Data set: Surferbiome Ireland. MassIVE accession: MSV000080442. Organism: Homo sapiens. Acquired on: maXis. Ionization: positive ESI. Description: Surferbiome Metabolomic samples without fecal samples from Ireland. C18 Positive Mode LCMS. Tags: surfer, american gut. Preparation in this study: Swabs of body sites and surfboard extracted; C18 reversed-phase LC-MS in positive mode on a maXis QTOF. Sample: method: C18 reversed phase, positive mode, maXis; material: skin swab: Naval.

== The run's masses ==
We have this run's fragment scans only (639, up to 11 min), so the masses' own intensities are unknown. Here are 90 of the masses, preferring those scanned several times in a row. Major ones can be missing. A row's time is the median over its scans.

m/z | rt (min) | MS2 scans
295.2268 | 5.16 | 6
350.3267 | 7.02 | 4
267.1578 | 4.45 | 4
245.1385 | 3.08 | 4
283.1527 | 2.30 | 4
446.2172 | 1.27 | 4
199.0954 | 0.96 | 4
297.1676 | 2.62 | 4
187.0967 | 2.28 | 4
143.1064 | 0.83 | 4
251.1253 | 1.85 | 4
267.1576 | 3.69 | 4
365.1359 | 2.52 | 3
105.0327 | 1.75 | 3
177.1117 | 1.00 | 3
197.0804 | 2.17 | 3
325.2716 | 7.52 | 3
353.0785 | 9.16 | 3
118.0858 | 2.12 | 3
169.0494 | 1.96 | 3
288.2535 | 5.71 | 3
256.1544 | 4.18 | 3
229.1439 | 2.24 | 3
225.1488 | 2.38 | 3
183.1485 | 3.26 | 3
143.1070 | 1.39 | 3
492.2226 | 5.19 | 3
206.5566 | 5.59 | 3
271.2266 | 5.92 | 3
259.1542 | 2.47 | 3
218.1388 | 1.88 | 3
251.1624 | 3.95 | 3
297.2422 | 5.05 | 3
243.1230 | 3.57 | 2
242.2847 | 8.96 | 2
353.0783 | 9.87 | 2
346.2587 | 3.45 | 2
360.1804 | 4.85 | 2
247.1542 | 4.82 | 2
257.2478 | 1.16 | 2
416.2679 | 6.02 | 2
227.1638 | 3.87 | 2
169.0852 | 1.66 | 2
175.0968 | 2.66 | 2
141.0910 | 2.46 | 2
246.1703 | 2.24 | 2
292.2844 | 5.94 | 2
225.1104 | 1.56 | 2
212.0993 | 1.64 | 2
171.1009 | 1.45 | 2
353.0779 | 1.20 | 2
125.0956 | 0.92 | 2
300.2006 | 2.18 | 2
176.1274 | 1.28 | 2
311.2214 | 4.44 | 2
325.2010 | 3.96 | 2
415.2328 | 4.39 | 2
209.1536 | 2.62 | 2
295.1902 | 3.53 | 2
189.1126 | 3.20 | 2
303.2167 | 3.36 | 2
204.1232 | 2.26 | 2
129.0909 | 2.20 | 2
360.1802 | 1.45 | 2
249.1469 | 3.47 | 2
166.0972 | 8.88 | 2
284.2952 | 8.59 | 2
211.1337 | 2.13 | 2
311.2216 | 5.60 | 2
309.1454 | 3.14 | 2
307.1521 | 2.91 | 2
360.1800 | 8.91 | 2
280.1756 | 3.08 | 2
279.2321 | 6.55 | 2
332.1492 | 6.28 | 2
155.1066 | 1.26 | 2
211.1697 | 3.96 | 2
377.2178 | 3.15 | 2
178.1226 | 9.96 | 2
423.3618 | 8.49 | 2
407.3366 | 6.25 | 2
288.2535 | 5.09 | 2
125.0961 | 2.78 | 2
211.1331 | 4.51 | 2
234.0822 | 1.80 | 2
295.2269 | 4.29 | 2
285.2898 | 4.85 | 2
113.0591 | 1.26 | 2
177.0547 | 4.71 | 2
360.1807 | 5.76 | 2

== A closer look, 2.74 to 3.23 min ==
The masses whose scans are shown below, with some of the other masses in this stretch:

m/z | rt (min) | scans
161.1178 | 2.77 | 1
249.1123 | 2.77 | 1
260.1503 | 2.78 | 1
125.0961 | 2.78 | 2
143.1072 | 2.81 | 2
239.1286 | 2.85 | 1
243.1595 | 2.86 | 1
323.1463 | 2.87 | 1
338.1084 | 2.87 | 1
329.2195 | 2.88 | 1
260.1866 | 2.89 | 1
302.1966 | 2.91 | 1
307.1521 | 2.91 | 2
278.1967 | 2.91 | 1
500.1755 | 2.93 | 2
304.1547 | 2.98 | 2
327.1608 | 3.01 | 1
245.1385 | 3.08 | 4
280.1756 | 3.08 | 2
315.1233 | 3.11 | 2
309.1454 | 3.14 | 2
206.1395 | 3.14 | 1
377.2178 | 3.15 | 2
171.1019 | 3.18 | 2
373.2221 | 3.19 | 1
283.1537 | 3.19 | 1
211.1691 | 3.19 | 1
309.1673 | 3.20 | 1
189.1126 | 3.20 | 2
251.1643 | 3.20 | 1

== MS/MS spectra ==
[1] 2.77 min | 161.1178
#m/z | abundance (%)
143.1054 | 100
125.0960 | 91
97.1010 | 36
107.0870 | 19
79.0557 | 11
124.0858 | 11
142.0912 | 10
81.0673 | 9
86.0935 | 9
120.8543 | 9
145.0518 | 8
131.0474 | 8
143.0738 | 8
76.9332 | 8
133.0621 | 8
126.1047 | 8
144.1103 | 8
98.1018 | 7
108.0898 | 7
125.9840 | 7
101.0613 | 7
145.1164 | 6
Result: Ion formula C8H17O3+; adduct and structure open. This scan alone may not settle the call.

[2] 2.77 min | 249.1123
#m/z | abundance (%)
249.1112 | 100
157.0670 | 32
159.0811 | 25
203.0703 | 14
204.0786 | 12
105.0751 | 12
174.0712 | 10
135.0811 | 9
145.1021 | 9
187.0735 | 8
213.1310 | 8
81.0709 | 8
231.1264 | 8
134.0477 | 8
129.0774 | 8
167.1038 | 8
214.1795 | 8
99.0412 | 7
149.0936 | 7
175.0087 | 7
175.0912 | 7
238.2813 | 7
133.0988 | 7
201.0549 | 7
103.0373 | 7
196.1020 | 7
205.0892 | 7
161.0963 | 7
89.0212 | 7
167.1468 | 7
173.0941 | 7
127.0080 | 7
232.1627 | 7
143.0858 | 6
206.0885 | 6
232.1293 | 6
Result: Tentative composition C14H17O4+.

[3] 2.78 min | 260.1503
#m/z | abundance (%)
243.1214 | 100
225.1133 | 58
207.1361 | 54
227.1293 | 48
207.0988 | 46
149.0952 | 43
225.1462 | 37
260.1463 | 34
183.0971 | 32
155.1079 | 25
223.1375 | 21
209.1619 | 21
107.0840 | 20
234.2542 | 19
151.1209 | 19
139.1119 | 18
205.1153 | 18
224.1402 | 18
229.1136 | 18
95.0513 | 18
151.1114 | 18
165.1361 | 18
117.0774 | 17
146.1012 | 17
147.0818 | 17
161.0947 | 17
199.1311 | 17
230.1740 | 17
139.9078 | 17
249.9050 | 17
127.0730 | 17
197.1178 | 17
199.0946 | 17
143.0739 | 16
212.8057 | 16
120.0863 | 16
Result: Tentative composition C12H22NO5+.

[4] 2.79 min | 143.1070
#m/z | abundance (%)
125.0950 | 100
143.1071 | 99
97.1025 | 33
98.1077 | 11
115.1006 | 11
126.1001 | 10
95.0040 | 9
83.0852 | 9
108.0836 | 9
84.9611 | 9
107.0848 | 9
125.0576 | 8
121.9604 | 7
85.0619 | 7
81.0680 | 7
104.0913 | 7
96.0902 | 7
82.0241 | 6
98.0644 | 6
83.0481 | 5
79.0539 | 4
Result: Ion formula C8H15O2+; adduct and structure open. This scan alone may not settle the call.

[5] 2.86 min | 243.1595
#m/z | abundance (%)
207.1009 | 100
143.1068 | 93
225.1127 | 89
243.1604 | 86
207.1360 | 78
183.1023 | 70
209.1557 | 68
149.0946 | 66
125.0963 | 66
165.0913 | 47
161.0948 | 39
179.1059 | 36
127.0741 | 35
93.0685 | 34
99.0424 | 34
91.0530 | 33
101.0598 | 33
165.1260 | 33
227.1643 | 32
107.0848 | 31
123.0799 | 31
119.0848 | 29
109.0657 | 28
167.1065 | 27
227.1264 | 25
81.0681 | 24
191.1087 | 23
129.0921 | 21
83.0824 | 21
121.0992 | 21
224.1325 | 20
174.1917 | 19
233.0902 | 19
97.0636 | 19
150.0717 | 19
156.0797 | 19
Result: Tentative composition C13H23O4+. This scan alone may not settle the call.

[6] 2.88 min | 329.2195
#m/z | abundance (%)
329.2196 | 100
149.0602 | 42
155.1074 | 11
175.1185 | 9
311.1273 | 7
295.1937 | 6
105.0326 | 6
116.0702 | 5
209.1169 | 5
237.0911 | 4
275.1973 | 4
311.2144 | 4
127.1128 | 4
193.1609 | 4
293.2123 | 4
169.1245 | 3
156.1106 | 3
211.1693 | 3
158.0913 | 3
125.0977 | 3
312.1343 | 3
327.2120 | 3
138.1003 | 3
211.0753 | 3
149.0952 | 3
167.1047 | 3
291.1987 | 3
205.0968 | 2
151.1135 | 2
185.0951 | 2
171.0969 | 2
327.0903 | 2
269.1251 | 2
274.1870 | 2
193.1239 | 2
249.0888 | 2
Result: Tentative composition C15H29N4O4+. This scan alone may not settle the call.
Assigned peaks:
- 105.0326 = C7H5O+
- 116.0702 = C5H10NO2+
- 127.1128 = C8H15O+
- 149.0602 = C9H9O2+
- 155.1074 = C9H15O2+
- 175.1185 = C6H15N4O2+
- 185.0951 = C13H13O+
- 209.1169 = C12H17O3+
- 211.1693 = C13H23O2+
- 275.1973 = C13H27N2O4+ (C2H2N2 lost)
- 329.2196 = precursor

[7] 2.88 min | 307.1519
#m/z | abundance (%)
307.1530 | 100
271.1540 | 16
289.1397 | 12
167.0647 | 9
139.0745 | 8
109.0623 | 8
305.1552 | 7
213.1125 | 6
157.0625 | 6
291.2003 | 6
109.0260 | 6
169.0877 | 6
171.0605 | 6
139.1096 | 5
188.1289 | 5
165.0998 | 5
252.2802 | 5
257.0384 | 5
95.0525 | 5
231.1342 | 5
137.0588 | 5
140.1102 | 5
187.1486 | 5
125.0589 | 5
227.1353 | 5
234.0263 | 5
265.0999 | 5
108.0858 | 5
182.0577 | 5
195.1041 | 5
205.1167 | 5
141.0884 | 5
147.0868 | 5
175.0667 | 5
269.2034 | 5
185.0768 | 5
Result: Tentative composition C15H24NaO5+.

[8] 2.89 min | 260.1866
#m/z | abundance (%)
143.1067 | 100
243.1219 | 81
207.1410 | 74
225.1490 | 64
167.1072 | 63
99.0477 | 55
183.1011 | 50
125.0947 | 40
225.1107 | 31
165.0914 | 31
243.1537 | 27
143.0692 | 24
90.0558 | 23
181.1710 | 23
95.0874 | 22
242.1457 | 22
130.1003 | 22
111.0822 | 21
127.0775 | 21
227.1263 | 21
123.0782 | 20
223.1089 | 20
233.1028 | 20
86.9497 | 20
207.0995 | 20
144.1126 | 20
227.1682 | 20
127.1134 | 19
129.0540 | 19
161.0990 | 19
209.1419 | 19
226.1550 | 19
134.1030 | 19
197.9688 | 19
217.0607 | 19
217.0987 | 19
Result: Tentative composition C13H26NO4+. Some main peaks are unassigned, so the spectrum may be mixed.

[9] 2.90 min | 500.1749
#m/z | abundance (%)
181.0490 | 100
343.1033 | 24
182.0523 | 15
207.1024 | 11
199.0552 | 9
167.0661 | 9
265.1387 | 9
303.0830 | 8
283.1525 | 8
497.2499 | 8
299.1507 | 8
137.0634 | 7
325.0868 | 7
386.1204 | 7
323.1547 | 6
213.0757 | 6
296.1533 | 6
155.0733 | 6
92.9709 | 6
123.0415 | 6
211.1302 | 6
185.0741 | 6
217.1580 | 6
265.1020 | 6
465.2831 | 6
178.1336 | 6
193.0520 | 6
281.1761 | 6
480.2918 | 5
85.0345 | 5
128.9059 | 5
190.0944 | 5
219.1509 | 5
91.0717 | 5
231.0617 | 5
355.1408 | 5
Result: C22H30NO12+; most likely C22H26O12 as [M+NH4]+. No structure assigned. This scan alone may not settle the call.
Possible structures for C22H26O12 [M+NH4]+ (probability):
- 0.30 4-Hydroxy-2-methoxyphenol 1-O-(6-O-syringoyl)glucoside, COc1cc(O)ccc1OC1OC(COC(=O)c2cc(OC)c(O)c(OC)c2)C(O)C(O)C1O
- 0.13 COc1cc(OC2OC(COC(=O)c3cc(OC)c(O)c(OC)c3)C(O)C(O)C2O)ccc1O
- 0.07 COc1ccc(OC2OC(COC(=O)c3cc(OC)c(O)c(OC)c3)C(O)C(O)C2O)c(O)c1
- 0.50 other
Assigned peaks:
- 181.0490 = C9H9O4+
- 207.1024 = C12H15O3+
- 213.0757 = C10H13O5+
- 217.1580 = C15H21O+
- 265.1020 = C21H13+
- 281.1761 = C16H25O4+
- 283.1525 = C15H23O5+
- 299.1507 = C15H23O6+
- 343.1033 = C15H19O9+

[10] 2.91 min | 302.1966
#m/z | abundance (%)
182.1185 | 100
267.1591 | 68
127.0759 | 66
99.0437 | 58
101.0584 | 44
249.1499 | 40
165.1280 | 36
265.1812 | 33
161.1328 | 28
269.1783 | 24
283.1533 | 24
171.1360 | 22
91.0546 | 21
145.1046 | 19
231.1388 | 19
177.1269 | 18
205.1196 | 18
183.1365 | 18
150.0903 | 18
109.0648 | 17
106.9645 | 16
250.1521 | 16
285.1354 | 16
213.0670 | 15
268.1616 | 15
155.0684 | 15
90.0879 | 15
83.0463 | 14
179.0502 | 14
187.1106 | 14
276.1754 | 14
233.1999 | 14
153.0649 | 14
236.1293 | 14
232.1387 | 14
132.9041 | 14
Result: Tentative composition C15H28NO5+.
Assigned peaks:
- 91.0546 = C7H7+
- 99.0437 = C5H7O2+
- 109.0648 = C7H9O+
- 127.0759 = C7H11O2+
- 150.0903 = C9H12NO+
- 161.1328 = C12H17+
- 165.1280 = C11H17O+
- 177.1269 = C12H17O+
- 182.1185 = C10H16NO2+
- 187.1106 = C13H15O+
- 231.1388 = C15H19O2+
- 236.1293 = C13H18NO3+
- 249.1499 = C15H21O3+ (2 H2O + NH3 lost)
- 267.1591 = C15H23O4+ (H2O + NH3 lost)

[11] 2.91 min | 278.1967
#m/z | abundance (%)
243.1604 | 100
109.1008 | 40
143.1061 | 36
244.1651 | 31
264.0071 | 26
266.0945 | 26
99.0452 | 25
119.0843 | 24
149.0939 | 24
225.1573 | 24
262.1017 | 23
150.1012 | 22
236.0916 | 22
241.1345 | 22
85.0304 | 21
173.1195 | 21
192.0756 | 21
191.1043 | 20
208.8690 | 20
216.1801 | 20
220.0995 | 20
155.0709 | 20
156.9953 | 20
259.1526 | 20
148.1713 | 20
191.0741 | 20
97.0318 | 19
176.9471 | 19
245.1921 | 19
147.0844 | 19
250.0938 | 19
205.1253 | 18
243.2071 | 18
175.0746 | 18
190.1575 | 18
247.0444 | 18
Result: Tentative composition C13H28NO5+. This ion alone may not settle the call. Some main peaks are unassigned, so the spectrum may be mixed.

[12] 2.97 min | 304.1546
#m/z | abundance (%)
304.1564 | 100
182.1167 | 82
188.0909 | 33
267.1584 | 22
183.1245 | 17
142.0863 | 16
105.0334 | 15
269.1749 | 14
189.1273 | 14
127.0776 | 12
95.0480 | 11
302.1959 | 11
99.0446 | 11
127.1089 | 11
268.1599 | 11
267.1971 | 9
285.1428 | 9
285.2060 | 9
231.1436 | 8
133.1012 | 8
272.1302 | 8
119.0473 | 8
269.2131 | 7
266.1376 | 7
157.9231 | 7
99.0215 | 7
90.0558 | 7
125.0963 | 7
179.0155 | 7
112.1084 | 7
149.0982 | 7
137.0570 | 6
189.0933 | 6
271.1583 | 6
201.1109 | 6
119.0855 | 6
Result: C17H22NO4+; most likely C17H21NO4 as [M+H]+. No structure assigned.
Possible structures for C17H21NO4 [M+H]+ (probability):
- 0.32 Cocaine, COC(=O)C1C(OC(=O)c2ccccc2)CC2CCC1N2C
- 0.13 CCOC(=O)C1C2CCC(CC1OC(=O)c1ccccc1)N2
- 0.04 CC(=O)OC1CC2CC(OC(=O)c3ccccc3)CC1N2C
- 0.51 other
Assigned peaks:
- 90.0558 = C3H8NO2+
- 99.0446 = C5H7O2+
- 105.0334 = C7H5O+
- 119.0855 = C9H11+
- 125.0963 = C8H13O+
- 133.1012 = C10H13+
- 142.0863 = C7H12NO2+
- 182.1167 = C10H16NO2+
- 188.0909 = C8H14NO4+
- 189.1273 = C13H17O+
- 201.1109 = C10H17O4+
- 266.1376 = C14H20NO4+ (C3H2 lost)
- 304.1564 = precursor

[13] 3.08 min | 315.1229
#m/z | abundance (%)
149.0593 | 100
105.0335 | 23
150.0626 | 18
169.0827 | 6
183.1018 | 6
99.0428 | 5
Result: C18H19O5+; most likely C18H18O5 as [M+H]+. No structure assigned. This scan alone may not settle the call.
Possible structures for C18H18O5 [M+H]+ (probability):
- 0.33 Diethylene glycol dibenzoate, O=C(OCCOCCOC(=O)c1ccccc1)c1ccccc1
- 0.67 other
Assigned peaks:
- 105.0335 = C7H5O+
- 149.0593 = C9H9O2+
- 183.1018 = C10H15O3+

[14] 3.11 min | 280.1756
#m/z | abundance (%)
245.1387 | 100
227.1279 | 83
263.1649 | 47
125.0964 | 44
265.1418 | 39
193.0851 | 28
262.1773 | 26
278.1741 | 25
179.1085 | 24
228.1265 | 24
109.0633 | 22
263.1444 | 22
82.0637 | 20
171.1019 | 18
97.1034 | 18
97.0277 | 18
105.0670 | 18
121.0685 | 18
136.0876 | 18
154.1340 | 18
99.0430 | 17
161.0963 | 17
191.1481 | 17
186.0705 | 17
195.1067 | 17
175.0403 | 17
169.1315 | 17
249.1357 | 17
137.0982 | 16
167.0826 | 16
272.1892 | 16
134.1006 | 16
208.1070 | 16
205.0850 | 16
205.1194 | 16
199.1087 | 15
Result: Ion formula C12H26NO6+; adduct and structure open. This scan alone may not settle the call.

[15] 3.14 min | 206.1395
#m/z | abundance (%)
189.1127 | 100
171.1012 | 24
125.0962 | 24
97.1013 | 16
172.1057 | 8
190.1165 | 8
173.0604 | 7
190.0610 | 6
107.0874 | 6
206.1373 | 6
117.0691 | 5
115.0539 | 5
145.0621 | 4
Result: [M+NH4]+ of C9H16O4, probably Azelaic acid, O=C(O)CCCCCCCC(=O)O. Likely class: Fatty Acyls.
Possible structures for C9H16O4 [M+NH4]+ (probability):
- 0.83 Azelaic acid, O=C(O)CCCCCCCC(=O)O
- 0.17 other
Assigned peaks:
- 97.1013 = C7H13+
- 117.0691 = C9H9+
- 125.0962 = C8H13O+
- 171.1012 = C9H15O3+ (H2O + NH3 lost)
- 189.1127 = C9H17O4+ (NH3 lost)
- 206.1373 = precursor

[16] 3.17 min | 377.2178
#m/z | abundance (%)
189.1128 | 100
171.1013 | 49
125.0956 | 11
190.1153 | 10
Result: Appears at about the same time as scan 15, and the two masses fit one molecule, C9H16O4, as [M+NH4]+ there and [2M+H]+ here. The ion is then C18H33O8+.
Assigned peaks:
- 125.0956 = C8H13O+
- 171.1013 = C9H15O3+
- 189.1128 = C9H17O4+

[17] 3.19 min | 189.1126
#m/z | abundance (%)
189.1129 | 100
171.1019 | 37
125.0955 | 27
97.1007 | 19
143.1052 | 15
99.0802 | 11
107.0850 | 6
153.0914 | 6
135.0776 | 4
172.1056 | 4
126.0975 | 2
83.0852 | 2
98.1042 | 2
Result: Elutes with scan 15, and together they fit one molecule, C9H16O4, as [M+NH4]+ there and [M+H]+ here. Formula C9H16O4, ion [M+H]+. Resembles Azelaic acid (O=C(O)CCCCCCCC(=O)O) but not peak for peak; possibly an isomer. Shorthand FA 9:1;O2.
Assigned peaks:
- 83.0852 = C6H11+
- 97.1007 = C7H13+ (C2H4O4 lost)
- 107.0850 = C8H11+
- 125.0955 = C8H13O+ (CH2O2 + H2O lost)
- 153.0914 = C9H13O2+ (2 H2O lost)
- 171.1019 = C9H15O3+ (H2O lost)
- 189.1129 = precursor

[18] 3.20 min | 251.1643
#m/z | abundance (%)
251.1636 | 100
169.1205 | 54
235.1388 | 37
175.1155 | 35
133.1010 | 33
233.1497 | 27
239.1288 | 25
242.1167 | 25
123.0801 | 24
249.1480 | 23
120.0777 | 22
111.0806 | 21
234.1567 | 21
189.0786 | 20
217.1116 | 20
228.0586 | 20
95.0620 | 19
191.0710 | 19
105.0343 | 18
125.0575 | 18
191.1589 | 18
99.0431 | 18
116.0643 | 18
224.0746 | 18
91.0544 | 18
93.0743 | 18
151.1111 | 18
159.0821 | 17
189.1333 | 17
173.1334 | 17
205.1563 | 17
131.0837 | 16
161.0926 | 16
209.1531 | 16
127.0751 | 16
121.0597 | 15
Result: C15H23O3+; most likely C15H22O3 as [M+H]+. No structure assigned. Some main peaks are unassigned, so the spectrum may be mixed.

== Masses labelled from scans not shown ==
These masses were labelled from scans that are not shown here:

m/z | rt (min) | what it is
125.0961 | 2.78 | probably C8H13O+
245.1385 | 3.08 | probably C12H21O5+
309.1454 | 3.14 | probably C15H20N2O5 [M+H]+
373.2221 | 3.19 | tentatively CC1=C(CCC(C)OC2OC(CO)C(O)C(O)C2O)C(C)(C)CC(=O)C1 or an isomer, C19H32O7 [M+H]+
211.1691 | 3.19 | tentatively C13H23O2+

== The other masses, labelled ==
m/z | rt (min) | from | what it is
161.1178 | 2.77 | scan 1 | probably C8H17O3+
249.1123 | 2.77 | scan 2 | tentatively C14H17O4+
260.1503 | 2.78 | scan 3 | tentatively C12H22NO5+
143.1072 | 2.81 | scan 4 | probably C8H15O2+
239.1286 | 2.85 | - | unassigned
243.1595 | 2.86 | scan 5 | tentatively C13H23O4+
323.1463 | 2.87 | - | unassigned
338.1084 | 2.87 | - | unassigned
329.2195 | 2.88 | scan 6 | tentatively C15H29N4O4+
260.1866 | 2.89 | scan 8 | tentatively C13H26NO4+ (the spectrum may be mixed)
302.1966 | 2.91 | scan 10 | tentatively C15H28NO5+
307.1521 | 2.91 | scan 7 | tentatively C15H24NaO5+
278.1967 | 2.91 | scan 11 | tentatively C13H28NO5+ (the spectrum may be mixed)
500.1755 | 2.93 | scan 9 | probably C22H26O12 [M+NH4]+
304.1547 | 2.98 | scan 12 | probably C17H21NO4 [M+H]+
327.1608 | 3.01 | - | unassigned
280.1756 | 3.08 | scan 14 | probably C12H26NO6+
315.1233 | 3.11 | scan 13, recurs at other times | probably C18H18O5 [M+H]+ (perhaps background, or a peak's tail)
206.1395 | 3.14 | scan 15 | likely Azelaic acid, C9H16O4 [M+NH4]+
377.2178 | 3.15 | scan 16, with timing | probably [2M+H]+ of the molecule that gives 206.1395 (likely Azelaic acid)
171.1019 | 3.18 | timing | probably [M+H-H2O]+ of the molecule that gives 206.1395 (likely Azelaic acid)
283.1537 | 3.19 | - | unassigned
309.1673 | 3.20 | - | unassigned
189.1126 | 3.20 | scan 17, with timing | probably [M+H]+ of the molecule that gives 206.1395 (likely Azelaic acid)
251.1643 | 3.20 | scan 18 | probably C15H22O3 [M+H]+ (the spectrum may be mixed)

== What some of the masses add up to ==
- At 3.14 min, 4 masses probably come from one molecule, likely Azelaic acid (C9H16O4): 206.1395 [M+NH4]+, 189.1126 [M+H]+, 171.1019 [M+H-H2O]+ and 377.2178 [2M+H]+.